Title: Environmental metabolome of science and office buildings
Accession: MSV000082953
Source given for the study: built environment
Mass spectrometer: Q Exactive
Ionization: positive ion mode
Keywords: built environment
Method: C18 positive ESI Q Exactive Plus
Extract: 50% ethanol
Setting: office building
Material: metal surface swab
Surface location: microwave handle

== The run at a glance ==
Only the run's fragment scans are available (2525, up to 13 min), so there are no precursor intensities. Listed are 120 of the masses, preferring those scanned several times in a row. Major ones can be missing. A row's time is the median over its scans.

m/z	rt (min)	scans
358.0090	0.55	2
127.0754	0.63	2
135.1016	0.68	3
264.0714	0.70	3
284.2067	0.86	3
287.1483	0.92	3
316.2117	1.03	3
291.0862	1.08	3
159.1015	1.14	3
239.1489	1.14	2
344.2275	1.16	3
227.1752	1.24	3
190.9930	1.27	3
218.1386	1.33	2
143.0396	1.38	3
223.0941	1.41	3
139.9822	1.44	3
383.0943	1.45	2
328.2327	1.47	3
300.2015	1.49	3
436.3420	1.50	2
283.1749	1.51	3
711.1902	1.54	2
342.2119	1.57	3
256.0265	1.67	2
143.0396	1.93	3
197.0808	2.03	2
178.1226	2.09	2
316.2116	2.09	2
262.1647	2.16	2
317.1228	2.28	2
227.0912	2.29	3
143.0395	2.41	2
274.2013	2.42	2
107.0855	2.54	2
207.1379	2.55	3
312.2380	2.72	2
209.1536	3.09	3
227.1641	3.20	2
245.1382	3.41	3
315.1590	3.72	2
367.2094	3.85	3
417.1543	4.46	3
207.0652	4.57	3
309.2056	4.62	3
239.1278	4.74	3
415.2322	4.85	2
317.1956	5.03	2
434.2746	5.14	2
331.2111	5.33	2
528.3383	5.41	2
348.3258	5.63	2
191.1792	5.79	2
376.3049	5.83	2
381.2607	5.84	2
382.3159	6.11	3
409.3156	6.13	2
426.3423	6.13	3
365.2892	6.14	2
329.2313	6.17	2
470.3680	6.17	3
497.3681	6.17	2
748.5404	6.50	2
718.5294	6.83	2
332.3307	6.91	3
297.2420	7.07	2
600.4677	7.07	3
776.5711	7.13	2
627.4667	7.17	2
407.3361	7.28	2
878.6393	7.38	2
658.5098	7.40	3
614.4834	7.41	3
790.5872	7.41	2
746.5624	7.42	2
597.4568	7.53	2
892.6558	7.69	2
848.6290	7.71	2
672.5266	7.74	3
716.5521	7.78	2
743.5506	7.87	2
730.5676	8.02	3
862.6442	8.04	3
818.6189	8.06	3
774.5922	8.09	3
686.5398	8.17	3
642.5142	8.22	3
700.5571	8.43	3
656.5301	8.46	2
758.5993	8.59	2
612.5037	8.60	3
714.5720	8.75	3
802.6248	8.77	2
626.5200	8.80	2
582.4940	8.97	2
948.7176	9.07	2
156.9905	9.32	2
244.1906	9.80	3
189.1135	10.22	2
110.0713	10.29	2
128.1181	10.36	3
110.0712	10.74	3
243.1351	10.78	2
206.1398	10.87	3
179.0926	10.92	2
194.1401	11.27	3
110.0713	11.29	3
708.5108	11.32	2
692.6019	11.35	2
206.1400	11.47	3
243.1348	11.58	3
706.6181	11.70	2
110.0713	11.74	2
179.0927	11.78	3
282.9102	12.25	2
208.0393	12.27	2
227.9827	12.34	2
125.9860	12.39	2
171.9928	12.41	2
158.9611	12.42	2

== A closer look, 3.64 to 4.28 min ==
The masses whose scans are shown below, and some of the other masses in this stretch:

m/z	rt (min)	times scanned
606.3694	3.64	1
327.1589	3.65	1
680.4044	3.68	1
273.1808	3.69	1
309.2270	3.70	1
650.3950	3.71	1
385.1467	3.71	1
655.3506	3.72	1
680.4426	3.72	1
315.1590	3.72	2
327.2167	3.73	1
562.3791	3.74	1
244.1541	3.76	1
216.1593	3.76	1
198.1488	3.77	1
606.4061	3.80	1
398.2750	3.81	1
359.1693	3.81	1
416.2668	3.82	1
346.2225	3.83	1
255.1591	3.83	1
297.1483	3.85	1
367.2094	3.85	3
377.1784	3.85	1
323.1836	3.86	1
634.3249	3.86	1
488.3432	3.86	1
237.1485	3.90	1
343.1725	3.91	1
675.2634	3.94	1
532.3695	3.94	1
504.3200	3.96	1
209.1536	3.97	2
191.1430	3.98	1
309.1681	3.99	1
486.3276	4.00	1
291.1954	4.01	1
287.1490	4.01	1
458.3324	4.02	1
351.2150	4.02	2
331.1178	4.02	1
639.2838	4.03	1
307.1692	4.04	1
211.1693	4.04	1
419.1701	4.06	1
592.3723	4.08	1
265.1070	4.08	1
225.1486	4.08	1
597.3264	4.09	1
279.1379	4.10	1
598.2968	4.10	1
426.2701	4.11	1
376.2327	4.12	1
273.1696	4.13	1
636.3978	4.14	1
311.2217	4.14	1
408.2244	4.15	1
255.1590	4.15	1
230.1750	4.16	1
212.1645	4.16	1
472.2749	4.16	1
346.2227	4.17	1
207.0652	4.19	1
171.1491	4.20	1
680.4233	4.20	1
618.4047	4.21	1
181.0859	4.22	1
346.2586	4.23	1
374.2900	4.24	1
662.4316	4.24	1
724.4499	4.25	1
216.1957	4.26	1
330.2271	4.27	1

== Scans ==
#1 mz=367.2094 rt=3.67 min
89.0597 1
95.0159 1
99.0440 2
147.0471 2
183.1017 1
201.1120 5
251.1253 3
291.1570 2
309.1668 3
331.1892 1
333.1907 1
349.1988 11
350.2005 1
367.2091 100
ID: Tentatively the lipid FA 18:2;O4 (C18H32O6, [M+Na]+).
Annotated peaks:
- m/z 89.0597 C4H9O2+
- m/z 99.0440 C5H7O2+
- m/z 183.1017 C10H15O3+ (C8H17NaO3 lost)
- m/z 201.1120 C10H17O4+ (C8H15NaO2 lost)
- m/z 251.1253 C12H20NaO4+ (C6H12O2 lost)
- m/z 291.1570 C15H24NaO4+ (C3H8O2 lost)
- m/z 309.1668 C15H26NaO5+ (C3H6O lost)
- m/z 349.1988 C18H30NaO5+ (H2O lost)
- m/z 367.2091 precursor

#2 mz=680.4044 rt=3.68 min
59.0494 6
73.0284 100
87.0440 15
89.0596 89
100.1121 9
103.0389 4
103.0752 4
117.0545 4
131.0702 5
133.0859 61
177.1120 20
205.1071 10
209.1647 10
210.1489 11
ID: C29H62NO16+; most likely C29H58O16 as [M+NH4]+. No structure assigned. Class: Carboxylic acids and derivatives.
Annotated peaks:
- m/z 59.0494 C3H7O+
- m/z 73.0284 C3H5O2+
- m/z 87.0440 C4H7O2+
- m/z 89.0596 C4H9O2+
- m/z 103.0752 C5H11O2+
- m/z 131.0702 C6H11O3+
- m/z 133.0859 C6H13O3+
- m/z 177.1120 C8H17O4+
- m/z 205.1071 C9H17O5+
- m/z 210.1489 C12H20NO2+
Chance of each structure for C29H58O16 [M+NH4]+:
- 0.18 O=COCCOCCOCCOCCOCCOCCOCCOCCOCCOCCOCCOCCOCCOCCO (in silico)
- 0.07 O=C(O)CCOCCOCCOCCOCCOCCOCCOCCOCCOCCOCCOCCOCCOCCO
- 0.04 COC(=O)COCCOCCOCCOCCOCCOCCOCCOCCOCCOCCOCCOCCOCCO
- 0.71 other

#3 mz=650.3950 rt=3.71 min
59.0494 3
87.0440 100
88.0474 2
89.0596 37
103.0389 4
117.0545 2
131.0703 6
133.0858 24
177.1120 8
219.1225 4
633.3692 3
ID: [M+NH4]+ of C28H56O15, probably CC(=O)OCCOCCOCCOCCOCCOCCOCCOCCOCCOCCOCCOCCOCCO. Class: Carboxylic acids and derivatives.
Annotated peaks:
- m/z 87.0440 C4H7O2+
- m/z 89.0596 C4H9O2+
- m/z 103.0389 C4H7O3+
- m/z 131.0703 C6H11O3+
- m/z 133.0858 C6H13O3+
- m/z 177.1120 C8H17O4+
- m/z 219.1225 C10H19O5+
Chance of each structure for C28H56O15 [M+NH4]+:
- 0.75 CC(=O)OCCOCCOCCOCCOCCOCCOCCOCCOCCOCCOCCOCCOCCO
- 0.25 other

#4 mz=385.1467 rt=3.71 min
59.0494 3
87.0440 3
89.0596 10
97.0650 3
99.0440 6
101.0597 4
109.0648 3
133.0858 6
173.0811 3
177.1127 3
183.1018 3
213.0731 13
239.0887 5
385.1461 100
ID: C16H26NaO9+; most likely C16H26O9 as [M+Na]+. No structure assigned.
Annotated peaks:
- m/z 59.0494 C3H7O+
- m/z 87.0440 C4H7O2+
- m/z 89.0596 C4H9O2+
- m/z 97.0650 C6H9O+
- m/z 99.0440 C5H7O2+
- m/z 101.0597 C5H9O2+
- m/z 109.0648 C7H9O+
- m/z 133.0858 C6H13O3+
- m/z 173.0811 C8H13O4+
- m/z 177.1127 C8H17O4+
- m/z 183.1018 C10H15O3+
- m/z 213.0731 C8H14NaO5+ (C8H12O4 lost)
- m/z 239.0887 C10H16NaO5+ (C6H10O4 lost)
- m/z 385.1461 precursor

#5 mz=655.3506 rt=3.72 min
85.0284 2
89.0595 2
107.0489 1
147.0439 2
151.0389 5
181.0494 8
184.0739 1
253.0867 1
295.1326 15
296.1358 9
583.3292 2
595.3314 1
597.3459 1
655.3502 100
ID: Appears at about the same time as scan 3, and the two masses fit one molecule, C28H56O15, as [M+NH4]+ there and [M+Na]+ here. [M+Na]+ of C28H56O15, probably CC(=O)OCCOCCOCCOCCOCCOCCOCCOCCOCCOCCOCCOCCOCCO. Class: Carboxylic acids and derivatives. This ion alone may not settle the call.
Annotated peaks:
- m/z 85.0284 C4H5O2+
- m/z 89.0595 C4H9O2+
- m/z 107.0489 C7H7O+
- m/z 147.0439 C9H7O2+
- m/z 151.0389 C8H7O3+
- m/z 181.0494 C9H9O4+
- m/z 253.0867 C16H13O3+
- m/z 295.1326 C19H19O3+
- m/z 583.3292 C25H52NaO13+ (C3H4O2 lost)
- m/z 655.3502 precursor

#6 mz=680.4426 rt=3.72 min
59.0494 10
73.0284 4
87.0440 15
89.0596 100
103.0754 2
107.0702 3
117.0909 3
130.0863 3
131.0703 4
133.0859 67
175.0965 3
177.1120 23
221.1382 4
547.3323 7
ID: C30H66NO15+; most likely C30H62O15 as [M+NH4]+. No structure assigned. Class: Organooxygen compounds.
Annotated peaks:
- m/z 59.0494 C3H7O+
- m/z 73.0284 C3H5O2+
- m/z 87.0440 C4H7O2+
- m/z 89.0596 C4H9O2+
- m/z 131.0703 C6H11O3+
- m/z 133.0859 C6H13O3+
- m/z 177.1120 C8H17O4+
- m/z 547.3323 C24H51O13+ (C6H15NO2 lost)
Chance of each structure for C30H62O15 [M+NH4]+:
- 0.43 CCOCCOCCOCCOCCOCCOCCOCCOCCOCCOCCOCCOCCOCCOCCO
- 0.17 OCCOCCOCCOCCOCCOCCOCCCCOCCOCCOCCOCCOCCOCCOCCO
- 0.40 other

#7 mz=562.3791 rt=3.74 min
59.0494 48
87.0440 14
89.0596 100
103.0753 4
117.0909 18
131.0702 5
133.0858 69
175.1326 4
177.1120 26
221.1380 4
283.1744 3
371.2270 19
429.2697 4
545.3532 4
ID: C25H56NO12+; most likely C25H52O12 as [M+NH4]+. No structure assigned. Class: Organooxygen compounds.
Annotated peaks:
- m/z 59.0494 C3H7O+
- m/z 87.0440 C4H7O2+
- m/z 89.0596 C4H9O2+
- m/z 117.0909 C6H13O2+
- m/z 131.0702 C6H11O3+
- m/z 133.0858 C6H13O3+
- m/z 175.1326 C9H19O3+
- m/z 177.1120 C8H17O4+
- m/z 371.2270 C16H35O9+ (C9H21NO3 lost)
- m/z 545.3532 C25H53O12+ (NH3 lost)
Chance of each structure for C25H52O12 [M+NH4]+:
- 0.13 CC(CO)OCC(C)OCC(C)OCCOCCOCCOCCOCCOCCOCCOCCO (in silico)
- 0.87 other

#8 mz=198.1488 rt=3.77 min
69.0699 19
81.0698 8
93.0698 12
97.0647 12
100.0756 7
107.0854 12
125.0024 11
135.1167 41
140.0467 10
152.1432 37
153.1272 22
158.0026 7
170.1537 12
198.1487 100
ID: The ion is C11H20NO2+.
Annotated peaks:
- m/z 69.0699 C5H9+ (C6H11NO2 lost)
- m/z 81.0698 C6H9+ (C5H11NO2 lost)
- m/z 93.0698 C7H9+ (C4H11NO2 lost)
- m/z 97.0647 C6H9O+ (C5H11NO lost)
- m/z 100.0756 C5H10NO+ (C6H10O lost)
- m/z 107.0854 C8H11+ (C3H9NO2 lost)
- m/z 135.1167 C10H15+ (CH5NO2 lost)
- m/z 152.1432 C10H18N+ (CH2O2 lost)
- m/z 153.1272 C10H17O+ (CH3NO lost)
- m/z 170.1537 C10H20NO+ (CO lost)
- m/z 198.1487 precursor

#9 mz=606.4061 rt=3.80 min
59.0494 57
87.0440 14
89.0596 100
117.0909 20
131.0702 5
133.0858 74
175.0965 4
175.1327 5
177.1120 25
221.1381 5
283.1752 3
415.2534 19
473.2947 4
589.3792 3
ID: C27H60NO13+; most likely C27H56O13 as [M+NH4]+. No structure assigned. Class: Organooxygen compounds.
Annotated peaks:
- m/z 59.0494 C3H7O+
- m/z 87.0440 C4H7O2+
- m/z 89.0596 C4H9O2+
- m/z 117.0909 C6H13O2+
- m/z 131.0702 C6H11O3+
- m/z 133.0858 C6H13O3+
- m/z 175.1327 C9H19O3+
- m/z 177.1120 C8H17O4+
- m/z 221.1381 C10H21O5+
- m/z 415.2534 C18H39O10+ (C9H21NO3 lost)

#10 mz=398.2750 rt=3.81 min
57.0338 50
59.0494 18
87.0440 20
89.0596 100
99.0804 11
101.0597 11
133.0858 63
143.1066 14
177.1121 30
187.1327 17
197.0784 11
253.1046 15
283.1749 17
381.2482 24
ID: C18H40NO8+; most likely C18H36O8 as [M+NH4]+. No structure assigned. A better scan would help confirm this.
Annotated peaks:
- m/z 57.0338 C3H5O+
- m/z 59.0494 C3H7O+
- m/z 87.0440 C4H7O2+
- m/z 89.0596 C4H9O2+
- m/z 99.0804 C6H11O+
- m/z 101.0597 C5H9O2+
- m/z 133.0858 C6H13O3+
- m/z 143.1066 C8H15O2+
- m/z 177.1121 C8H17O4+
- m/z 187.1327 C10H19O3+
- m/z 283.1749 C12H27O7+ (C6H13NO lost)
- m/z 381.2482 C18H37O8+ (NH3 lost)

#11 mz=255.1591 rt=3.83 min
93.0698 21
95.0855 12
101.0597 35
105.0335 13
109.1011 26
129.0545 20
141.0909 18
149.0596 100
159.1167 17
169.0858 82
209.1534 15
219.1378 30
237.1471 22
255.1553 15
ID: C14H23O4+; most likely C14H22O4 as [M+H]+. No structure assigned.
Annotated peaks:
- m/z 93.0698 C7H9+ (C7H14O4 lost)
- m/z 95.0855 C7H11+ (C7H12O4 lost)
- m/z 101.0597 C5H9O2+ (C9H14O2 lost)
- m/z 105.0335 C7H5O+
- m/z 109.1011 C8H13+ (C6H10O4 lost)
- m/z 129.0545 C6H9O3+ (C8H14O lost)
- m/z 141.0909 C8H13O2+ (C6H10O2 lost)
- m/z 159.1167 C12H15+
- m/z 169.0858 C9H13O3+ (C5H10O lost)
- m/z 209.1534 C13H21O2+ (CH2O2 lost)
- m/z 219.1378 C14H19O2+ (2 H2O lost)

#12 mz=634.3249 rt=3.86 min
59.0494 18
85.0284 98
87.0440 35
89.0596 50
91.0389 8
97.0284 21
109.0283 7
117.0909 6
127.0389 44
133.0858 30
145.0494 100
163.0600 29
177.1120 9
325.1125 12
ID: C26H52NO16+; most likely C26H48O16 as [M+NH4]+. No structure assigned.
Annotated peaks:
- m/z 59.0494 C3H7O+
- m/z 85.0284 C4H5O2+
- m/z 87.0440 C4H7O2+
- m/z 89.0596 C4H9O2+
- m/z 91.0389 C3H7O3+
- m/z 97.0284 C5H5O2+
- m/z 109.0283 C6H5O2+
- m/z 117.0909 C6H13O2+
- m/z 127.0389 C6H7O3+
- m/z 133.0858 C6H13O3+
- m/z 145.0494 C6H9O4+
- m/z 163.0600 C6H11O5+
- m/z 177.1120 C8H17O4+
- m/z 325.1125 C12H21O10+
Chance of each structure for C26H48O16 [M+NH4]+:
- 0.09 CCCCCCCCOC1OC(COC2OC(COC3OC(CO)C(O)C(O)C3O)C(O)C(O)C2O)C(O)C(O)C1O
- 0.07 CCCCCCCCOC1OC(COC2OC(CO)C(O)C(O)C2O)C(O)C(OC2OC(CO)C(O)C(O)C2O)C1O
- 0.04 CCCCCCCCOC1OC(CO)C(OC2OC(CO)C(OC3OC(CO)C(O)C(O)C3O)C(O)C2O)C(O)C1O
- 0.80 other

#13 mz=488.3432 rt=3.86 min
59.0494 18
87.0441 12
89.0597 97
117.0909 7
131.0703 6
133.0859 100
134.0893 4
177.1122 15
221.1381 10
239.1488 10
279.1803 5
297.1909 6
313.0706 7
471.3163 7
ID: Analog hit: undecaethylene glycol | OCCOCCOCCOCCOCCOCCOCCOCCOCCOCCOCCO | [M+NH4]+ | delta -31.9898 | -O2. Formula C22H46O10, [M+NH4]+. Suggests two oxygens fewer. The formula is firmer than the structure.
Annotated peaks:
- m/z 87.0441 C4H7O2+
- m/z 89.0597 C4H9O2+
- m/z 131.0703 C6H11O3+
- m/z 133.0859 C6H13O3+
- m/z 177.1122 C8H17O4+
- m/z 221.1381 C10H21O5+
- m/z 239.1488 C10H23O6+
- m/z 471.3163 C22H47O10+ (NH3 lost)

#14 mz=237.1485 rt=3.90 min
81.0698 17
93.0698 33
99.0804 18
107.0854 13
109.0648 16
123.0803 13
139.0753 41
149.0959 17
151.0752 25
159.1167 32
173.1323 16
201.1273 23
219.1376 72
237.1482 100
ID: Elutes with scan 11, and together they fit one molecule, C14H22O4, as [M+H]+ there and [M+H-H2O]+ here. The ion is then C14H21O3+.
Annotated peaks:
- m/z 81.0698 C6H9+ (C8H12O3 lost)
- m/z 93.0698 C7H9+ (C7H12O3 lost)
- m/z 99.0804 C6H11O+ (C8H10O2 lost)
- m/z 107.0854 C8H11+ (C6H10O3 lost)
- m/z 109.0648 C7H9O+ (C7H12O2 lost)
- m/z 123.0803 C8H11O+ (C6H10O2 lost)
- m/z 139.0753 C8H11O2+ (C6H10O lost)
- m/z 149.0959 C10H13O+ (C4H8O2 lost)
- m/z 151.0752 C9H11O2+ (C5H10O lost)
- m/z 159.1167 C12H15+ (C2H6O3 lost)
- m/z 173.1323 C13H17+ (CH2O2 + H2O lost)
- m/z 201.1273 C14H17O+ (2 H2O lost)
- m/z 219.1376 C14H19O2+ (H2O lost)
- m/z 237.1482 precursor

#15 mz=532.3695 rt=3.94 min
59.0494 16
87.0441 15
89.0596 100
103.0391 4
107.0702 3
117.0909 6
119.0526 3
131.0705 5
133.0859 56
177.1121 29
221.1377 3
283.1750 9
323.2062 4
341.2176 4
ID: C24H54NO11+; most likely C24H50O11 as [M+NH4]+. No structure assigned. Class: Organooxygen compounds.
Annotated peaks:
- m/z 59.0494 C3H7O+
- m/z 87.0441 C4H7O2+
- m/z 89.0596 C4H9O2+
- m/z 103.0391 C4H7O3+
- m/z 117.0909 C6H13O2+
- m/z 131.0705 C6H11O3+
- m/z 133.0859 C6H13O3+
- m/z 177.1121 C8H17O4+
- m/z 283.1750 C12H27O7+
Chance of each structure for C24H50O11 [M+NH4]+:
- 0.08 CC(CO)OCC(C)OCC(C)OCC(C)OCCOCCOCCOCCOCCOCCO (in silico)
- 0.08 CCCCOCCOCCOCCOCCOCCOCCOCCOCCOCCOCCO
- 0.04 CCC(C)OCCOCCOCCOCCOCCOCCOCCOCCOCCOCCO
- 0.80 other

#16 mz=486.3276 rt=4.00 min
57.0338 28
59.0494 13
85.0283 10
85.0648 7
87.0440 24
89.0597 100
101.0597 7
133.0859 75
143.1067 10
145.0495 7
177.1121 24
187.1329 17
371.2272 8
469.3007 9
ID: C22H48NO10+; most likely C22H44O10 as [M+NH4]+. No structure assigned. Class: Organooxygen compounds.
Annotated peaks:
- m/z 57.0338 C3H5O+
- m/z 59.0494 C3H7O+
- m/z 85.0283 C4H5O2+
- m/z 85.0648 C5H9O+
- m/z 87.0440 C4H7O2+
- m/z 89.0597 C4H9O2+
- m/z 101.0597 C5H9O2+
- m/z 133.0859 C6H13O3+
- m/z 143.1067 C8H15O2+
- m/z 145.0495 C6H9O4+
- m/z 177.1121 C8H17O4+
- m/z 187.1329 C10H19O3+
- m/z 371.2272 C16H35O9+ (C6H13NO lost)
- m/z 469.3007 C22H45O10+ (NH3 lost)

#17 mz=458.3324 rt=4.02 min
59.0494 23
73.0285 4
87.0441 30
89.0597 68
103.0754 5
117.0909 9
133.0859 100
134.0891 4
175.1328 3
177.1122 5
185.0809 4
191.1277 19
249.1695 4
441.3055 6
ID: C21H48NO9+; most likely C21H44O9 as [M+NH4]+. No structure assigned. Class: Organooxygen compounds.
Annotated peaks:
- m/z 59.0494 C3H7O+
- m/z 87.0441 C4H7O2+
- m/z 89.0597 C4H9O2+
- m/z 103.0754 C5H11O2+
- m/z 117.0909 C6H13O2+
- m/z 133.0859 C6H13O3+
- m/z 177.1122 C8H17O4+
- m/z 191.1277 C9H19O4+
- m/z 249.1695 C12H25O5+
- m/z 441.3055 C21H45O9+ (NH3 lost)
Chance of each structure for C21H44O9 [M+NH4]+:
- 0.09 CC(CO)OCC(C)OCC(C)OCC(C)OCC(C)OCCOCCOCCO (in silico)
- 0.04 CC(O)COC(C)COC(C)COC(C)COC(C)COCCOCCOCCO (in silico)
- 0.87 other

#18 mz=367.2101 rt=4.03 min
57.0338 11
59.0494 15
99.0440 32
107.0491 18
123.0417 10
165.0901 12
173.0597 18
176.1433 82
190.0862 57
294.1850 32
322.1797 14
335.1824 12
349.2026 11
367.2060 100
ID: Low-mass fragments fit 107.0491 C7H7O+, 99.0440 C5H7O2+, 59.0494 C3H7O+, 57.0338 C3H5O+.

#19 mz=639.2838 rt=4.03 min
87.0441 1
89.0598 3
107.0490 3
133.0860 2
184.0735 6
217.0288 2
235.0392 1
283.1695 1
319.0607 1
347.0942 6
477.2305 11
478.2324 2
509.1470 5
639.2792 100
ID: Precursor loses C6H10O5 to 477.2305. Low-mass fragments fit 133.0860 C6H13O3+, 107.0490 C7H7O+, 89.0598 C4H9O2+, 87.0441 C4H7O2+.

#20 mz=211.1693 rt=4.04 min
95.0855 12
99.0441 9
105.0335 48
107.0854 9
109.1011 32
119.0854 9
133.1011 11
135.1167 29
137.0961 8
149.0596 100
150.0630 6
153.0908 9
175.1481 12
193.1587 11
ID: C13H23O2+; most likely C13H22O2 as [M+H]+. No structure assigned.

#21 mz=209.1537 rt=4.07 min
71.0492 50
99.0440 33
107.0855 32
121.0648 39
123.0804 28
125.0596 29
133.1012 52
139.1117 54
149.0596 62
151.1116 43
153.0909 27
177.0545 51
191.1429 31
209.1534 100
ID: C13H21O2+; most likely C13H20O2 as [M+H]+. No structure assigned.
Annotated peaks:
- m/z 71.0492 C4H7O+ (C9H14O lost)
- m/z 99.0440 C5H7O2+ (C8H14 lost)
- m/z 107.0855 C8H11+ (C5H10O2 lost)
- m/z 121.0648 C8H9O+ (C5H12O lost)
- m/z 123.0804 C8H11O+ (C5H10O lost)
- m/z 125.0596 C7H9O2+ (C6H12 lost)
- m/z 133.1012 C10H13+ (C3H8O2 lost)
- m/z 139.1117 C9H15O+ (C4H6O lost)
- m/z 151.1116 C10H15O+ (C3H6O lost)
- m/z 153.0909 C9H13O2+ (C4H8 lost)
- m/z 191.1429 C13H19O+ (H2O lost)
- m/z 209.1534 precursor
Chance of each structure for C13H20O2 [M+H]+:
- 0.17 CC(=O)C=CC12OC1(C)CCCC2(C)C
- 0.08 CC(=O)C=CC1C(C)=CC(O)CC1(C)C
- 0.05 CC(=O)C=CC1C(C)=CCC(O)C1(C)C
- 0.70 other

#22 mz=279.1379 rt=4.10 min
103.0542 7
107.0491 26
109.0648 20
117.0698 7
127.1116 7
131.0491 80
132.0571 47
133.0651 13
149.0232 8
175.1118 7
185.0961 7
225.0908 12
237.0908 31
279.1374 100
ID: Ion formula probably C19H19O2+.
Annotated peaks:
- m/z 103.0542 C8H7+ (C11H12O2 lost)
- m/z 107.0491 C7H7O+ (C12H12O lost)
- m/z 109.0648 C7H9O+ (C12H10O lost)
- m/z 117.0698 C9H9+ (C10H10O2 lost)
- m/z 131.0491 C9H7O+ (C10H12O lost)
- m/z 132.0571 C9H8O+•
- m/z 133.0651 C9H9O+ (C10H10O lost)
- m/z 175.1118 C12H15O+ (C7H4O lost)
- m/z 185.0961 C13H13O+ (C6H6O lost)
- m/z 225.0908 C15H13O2+ (C4H6 lost)
- m/z 237.0908 C16H13O2+ (C3H6 lost)
- m/z 279.1374 precursor

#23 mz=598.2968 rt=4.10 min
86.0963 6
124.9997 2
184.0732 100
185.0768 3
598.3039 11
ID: Low-mass fragments fit 86.0963 C5H12N+. Tentative formulas, best first: C28H44N3O11+ 0.35.

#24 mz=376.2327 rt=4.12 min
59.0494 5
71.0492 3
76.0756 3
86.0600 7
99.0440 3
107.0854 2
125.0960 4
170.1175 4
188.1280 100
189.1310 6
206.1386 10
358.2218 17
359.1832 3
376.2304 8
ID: The ion is C18H34NO7+.
Annotated peaks:
- m/z 59.0494 C3H7O+
- m/z 86.0600 C4H8NO+
- m/z 125.0960 C8H13O+
- m/z 170.1175 C9H16NO2+
- m/z 188.1280 C9H18NO3+ (C9H16O4 lost)
- m/z 206.1386 C9H20NO4+ (C9H14O3 lost)
- m/z 358.2218 C18H32NO6+ (H2O lost)
- m/z 376.2304 precursor

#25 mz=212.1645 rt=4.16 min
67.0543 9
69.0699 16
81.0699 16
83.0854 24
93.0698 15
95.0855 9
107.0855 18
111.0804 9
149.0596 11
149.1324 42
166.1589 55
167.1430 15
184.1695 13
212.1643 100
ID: The ion is C12H22NO2+.
Annotated peaks:
- m/z 67.0543 C5H7+ (C7H15NO2 lost)
- m/z 69.0699 C5H9+ (C7H13NO2 lost)
- m/z 81.0699 C6H9+ (C6H13NO2 lost)
- m/z 83.0854 C6H11+ (C6H11NO2 lost)
- m/z 93.0698 C7H9+ (C5H13NO2 lost)
- m/z 95.0855 C7H11+ (C5H11NO2 lost)
- m/z 107.0855 C8H11+ (C4H11NO2 lost)
- m/z 111.0804 C7H11O+ (C5H11NO lost)
- m/z 149.1324 C11H17+ (CH5NO2 lost)
- m/z 166.1589 C11H20N+ (CH2O2 lost)
- m/z 167.1430 C11H19O+ (CH3NO lost)
- m/z 184.1695 C11H22NO+ (CO lost)
- m/z 212.1643 precursor

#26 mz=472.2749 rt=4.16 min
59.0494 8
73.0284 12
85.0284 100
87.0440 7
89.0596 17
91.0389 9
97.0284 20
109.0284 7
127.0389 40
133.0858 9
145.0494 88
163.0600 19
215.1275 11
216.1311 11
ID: C20H42NO11+; most likely C20H38O11 as [M+NH4]+. No structure assigned. Class: Fatty Acyls.
Annotated peaks:
- m/z 59.0494 C3H7O+
- m/z 73.0284 C3H5O2+
- m/z 85.0284 C4H5O2+
- m/z 87.0440 C4H7O2+
- m/z 89.0596 C4H9O2+
- m/z 91.0389 C3H7O3+
- m/z 97.0284 C5H5O2+
- m/z 109.0284 C6H5O2+
- m/z 127.0389 C6H7O3+
- m/z 133.0858 C6H13O3+
- m/z 145.0494 C6H9O4+
- m/z 163.0600 C6H11O5+
- m/z 215.1275 C11H19O4+
Chance of each structure for C20H38O11 [M+NH4]+:
- 0.18 CCCCCCCCOC1OC(CO)C(OC2OC(CO)C(O)C(O)C2O)C(O)C1O
- 0.82 other

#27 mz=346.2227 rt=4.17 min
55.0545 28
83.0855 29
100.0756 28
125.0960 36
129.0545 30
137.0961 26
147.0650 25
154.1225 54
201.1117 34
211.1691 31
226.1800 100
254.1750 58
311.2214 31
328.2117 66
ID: Formula only (level 4): C17H31NO6, [M+H]+.
Annotated peaks:
- m/z 55.0545 C4H7+
- m/z 83.0855 C6H11+
- m/z 100.0756 C5H10NO+
- m/z 125.0960 C8H13O+
- m/z 129.0545 C6H9O3+
- m/z 137.0961 C9H13O+
- m/z 147.0650 C6H11O4+ (C11H21NO2 lost)
- m/z 154.1225 C9H16NO+ (C8H16O5 lost)
- m/z 201.1117 C10H17O4+ (C7H15NO2 lost)
- m/z 211.1691 C13H23O2+ (C4H9NO4 lost)
- m/z 226.1800 C13H24NO2+ (C4H8O4 lost)
- m/z 254.1750 C14H24NO3+ (C3H8O3 lost)
- m/z 328.2117 C17H30NO5+ (H2O lost)

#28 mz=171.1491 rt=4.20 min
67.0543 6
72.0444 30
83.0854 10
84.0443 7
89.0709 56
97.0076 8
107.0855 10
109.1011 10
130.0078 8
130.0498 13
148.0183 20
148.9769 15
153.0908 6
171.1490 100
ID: Tentatively 3-Cyclohexyl-1,1-dimethylurea, CN(C)C(=O)NC1CCCCC1 or a related isomer (C9H18N2O, [M+H]+).
Annotated peaks:
- m/z 67.0543 C5H7+ (C4H12N2O lost)
- m/z 72.0444 C3H6NO+ (C6H13N lost)
- m/z 83.0854 C6H11+ (C3H8N2O lost)
- m/z 84.0443 C4H6NO+ (C5H13N lost)
- m/z 89.0709 C3H9N2O+ (C6H10 lost)
- m/z 107.0855 C8H11+
- m/z 109.1011 C8H13+ (CH6N2O lost)
- m/z 171.1490 precursor
Chance of each structure for C9H18N2O [M+H]+:
- 0.47 3-Cyclohexyl-1,1-dimethylurea, CN(C)C(=O)NC1CCCCC1
- 0.53 other

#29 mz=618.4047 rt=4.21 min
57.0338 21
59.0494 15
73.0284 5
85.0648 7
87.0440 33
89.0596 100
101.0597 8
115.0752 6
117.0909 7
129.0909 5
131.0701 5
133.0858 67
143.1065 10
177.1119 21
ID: The ion is C28H60NO13+.
Annotated peaks:
- m/z 57.0338 C3H5O+
- m/z 59.0494 C3H7O+
- m/z 73.0284 C3H5O2+
- m/z 85.0648 C5H9O+
- m/z 87.0440 C4H7O2+
- m/z 89.0596 C4H9O2+
- m/z 101.0597 C5H9O2+
- m/z 115.0752 C6H11O2+
- m/z 117.0909 C6H13O2+
- m/z 129.0909 C7H13O2+
- m/z 131.0701 C6H11O3+
- m/z 133.0858 C6H13O3+
- m/z 143.1065 C8H15O2+
- m/z 177.1119 C8H17O4+

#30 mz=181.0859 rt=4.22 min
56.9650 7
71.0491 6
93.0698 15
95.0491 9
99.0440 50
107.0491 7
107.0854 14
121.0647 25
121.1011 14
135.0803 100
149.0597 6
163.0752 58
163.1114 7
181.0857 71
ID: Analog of Phloroglucinol (Oc1cc(O)cc(O)c1); mass difference +54.0470, +C4H6. Formula C10H12O3, [M+H]+. The link is tentative.
Annotated peaks:
- m/z 71.0491 C4H7O+ (C6H6O2 lost)
- m/z 99.0440 C5H7O2+ (C5H6O lost)
- m/z 107.0854 C8H11+ (C2H2O3 lost)
- m/z 121.0647 C8H9O+ (C2H4O2 lost)
- m/z 135.0803 C9H11O+ (CH2O2 lost)
- m/z 163.0752 C10H11O2+ (H2O lost)
- m/z 181.0857 precursor

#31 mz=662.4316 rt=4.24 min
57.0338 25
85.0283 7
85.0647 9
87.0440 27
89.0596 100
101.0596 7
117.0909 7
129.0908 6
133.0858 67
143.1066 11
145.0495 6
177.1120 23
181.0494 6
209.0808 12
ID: C30H64NO14+; most likely C30H60O14 as [M+NH4]+. No structure assigned.
Annotated peaks:
- m/z 57.0338 C3H5O+
- m/z 85.0283 C4H5O2+
- m/z 85.0647 C5H9O+
- m/z 87.0440 C4H7O2+
- m/z 89.0596 C4H9O2+
- m/z 101.0596 C5H9O2+
- m/z 117.0909 C6H13O2+
- m/z 129.0908 C7H13O2+
- m/z 133.0858 C6H13O3+
- m/z 143.1066 C8H15O2+
- m/z 145.0495 C6H9O4+
- m/z 177.1120 C8H17O4+
- m/z 181.0494 C9H9O4+
- m/z 209.0808 C11H13O4+

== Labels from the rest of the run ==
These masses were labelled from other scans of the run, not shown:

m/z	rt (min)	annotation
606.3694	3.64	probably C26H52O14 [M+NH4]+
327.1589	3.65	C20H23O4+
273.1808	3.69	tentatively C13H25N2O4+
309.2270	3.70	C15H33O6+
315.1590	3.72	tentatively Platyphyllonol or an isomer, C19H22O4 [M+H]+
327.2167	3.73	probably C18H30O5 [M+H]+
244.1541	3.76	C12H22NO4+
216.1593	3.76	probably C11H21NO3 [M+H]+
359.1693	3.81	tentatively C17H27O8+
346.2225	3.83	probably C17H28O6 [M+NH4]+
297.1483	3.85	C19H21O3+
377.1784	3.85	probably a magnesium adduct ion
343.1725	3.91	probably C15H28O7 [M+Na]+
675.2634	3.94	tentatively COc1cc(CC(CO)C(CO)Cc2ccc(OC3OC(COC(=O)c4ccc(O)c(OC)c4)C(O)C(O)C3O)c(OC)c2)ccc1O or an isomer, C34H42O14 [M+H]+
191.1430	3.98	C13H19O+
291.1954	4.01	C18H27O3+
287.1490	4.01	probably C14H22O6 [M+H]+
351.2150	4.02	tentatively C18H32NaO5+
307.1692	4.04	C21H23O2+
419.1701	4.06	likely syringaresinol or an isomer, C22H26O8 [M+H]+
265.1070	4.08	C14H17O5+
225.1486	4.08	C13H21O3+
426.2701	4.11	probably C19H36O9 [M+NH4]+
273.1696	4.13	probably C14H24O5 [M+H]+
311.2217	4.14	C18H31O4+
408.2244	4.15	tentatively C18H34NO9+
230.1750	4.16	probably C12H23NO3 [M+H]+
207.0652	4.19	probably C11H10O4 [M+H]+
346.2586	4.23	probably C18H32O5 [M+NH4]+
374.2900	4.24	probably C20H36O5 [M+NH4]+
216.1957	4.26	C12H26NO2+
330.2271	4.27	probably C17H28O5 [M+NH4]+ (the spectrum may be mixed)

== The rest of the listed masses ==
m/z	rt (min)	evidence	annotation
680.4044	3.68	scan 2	probably C29H58O16 [M+NH4]+, in a PEG-type series, so probably a contaminant
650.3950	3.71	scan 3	likely CC(=O)OCCOCCOCCOCCOCCOCCOCCOCCOCCOCCOCCOCCOCCO, C28H56O15 [M+NH4]+, usually a lab contaminant
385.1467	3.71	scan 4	probably C16H26O9 [M+Na]+
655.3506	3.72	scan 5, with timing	probably [M+Na]+ of the molecule that gives 650.3950 (C28H56O15), usually a lab contaminant
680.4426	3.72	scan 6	probably C30H62O15 [M+NH4]+
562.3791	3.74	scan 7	probably C25H52O12 [M+NH4]+
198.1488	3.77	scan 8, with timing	probably [M+H-H2O]+ of the molecule that gives 216.1593 (C11H21NO3)
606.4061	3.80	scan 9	probably C27H56O13 [M+NH4]+
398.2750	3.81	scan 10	probably C18H36O8 [M+NH4]+
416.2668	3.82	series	probably a PEG-type polymer or detergent, one of a series 44.026 Da apart in neutral mass
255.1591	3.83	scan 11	probably C14H22O4 [M+H]+
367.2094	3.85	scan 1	tentatively FA 18:2;O4, C18H32O6 [M+Na]+
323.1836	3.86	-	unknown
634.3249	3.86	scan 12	probably C26H48O16 [M+NH4]+
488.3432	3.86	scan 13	probably C22H46O10 [M+NH4]+
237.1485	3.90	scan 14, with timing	probably [M+H-H2O]+ of the molecule that gives 255.1591 (C14H22O4)
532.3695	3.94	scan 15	probably C24H50O11 [M+NH4]+
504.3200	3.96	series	probably a PEG-type polymer or detergent, one of a series 44.026 Da apart in neutral mass
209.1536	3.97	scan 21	probably C13H20O2 [M+H]+
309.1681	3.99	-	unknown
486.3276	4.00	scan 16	probably C22H44O10 [M+NH4]+
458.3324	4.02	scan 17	probably C21H44O9 [M+NH4]+
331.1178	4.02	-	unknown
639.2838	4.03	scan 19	unknown
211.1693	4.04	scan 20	probably C13H22O2 [M+H]+
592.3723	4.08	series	probably a PEG-type polymer or detergent, one of a series 44.026 Da apart in neutral mass
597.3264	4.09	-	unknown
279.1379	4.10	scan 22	tentatively C19H19O2+
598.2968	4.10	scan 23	unknown
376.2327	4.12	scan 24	C18H34NO7+
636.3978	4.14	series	probably a PEG-type polymer or detergent, one of a series 44.026 Da apart in neutral mass
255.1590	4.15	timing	probably [M+H-H2O]+ of the molecule that gives 273.1696 (C14H24O5)
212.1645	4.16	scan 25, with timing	probably [M+H-H2O]+ of the molecule that gives 230.1750 (C12H23NO3)
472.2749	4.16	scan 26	probably C20H38O11 [M+NH4]+
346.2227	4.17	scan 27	probably C17H31NO6 [M+H]+
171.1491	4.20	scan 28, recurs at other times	tentatively 3-Cyclohexyl-1,1-dimethylurea or an isomer, C9H18N2O [M+H]+ (perhaps background, or a peak's tail)
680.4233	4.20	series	probably a PEG-type polymer or detergent, one of a series 44.026 Da apart in neutral mass
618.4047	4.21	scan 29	C28H60NO13+
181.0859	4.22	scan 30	probably C10H12O3 [M+H]+
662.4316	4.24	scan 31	probably C30H60O14 [M+NH4]+
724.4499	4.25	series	probably a PEG-type polymer or detergent, one of a series 44.026 Da apart in neutral mass

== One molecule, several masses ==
- At 3.71 min, 2 masses probably come from one molecule, likely CC(=O)OCCOCCOCCOCCOCCOCCOCCOCCOCCOCCOCCOCCOCCO (C28H56O15), usually a lab contaminant: 650.3950 [M+NH4]+ and 655.3506 [M+Na]+.
- At 3.76 min, 2 masses probably come from one molecule, C11H21NO3: 216.1593 [M+H]+ and 198.1488 [M+H-H2O]+.
- At 3.83 min, 2 masses probably come from one molecule, C14H22O4: 255.1591 [M+H]+ and 237.1485 [M+H-H2O]+.
- At 4.13 min, 2 masses probably come from one molecule, C14H24O5: 273.1696 [M+H]+ and 255.1590 [M+H-H2O]+.
- At 4.16 min, 2 masses probably come from one molecule, C12H23NO3: 230.1750 [M+H]+ and 212.1645 [M+H-H2O]+.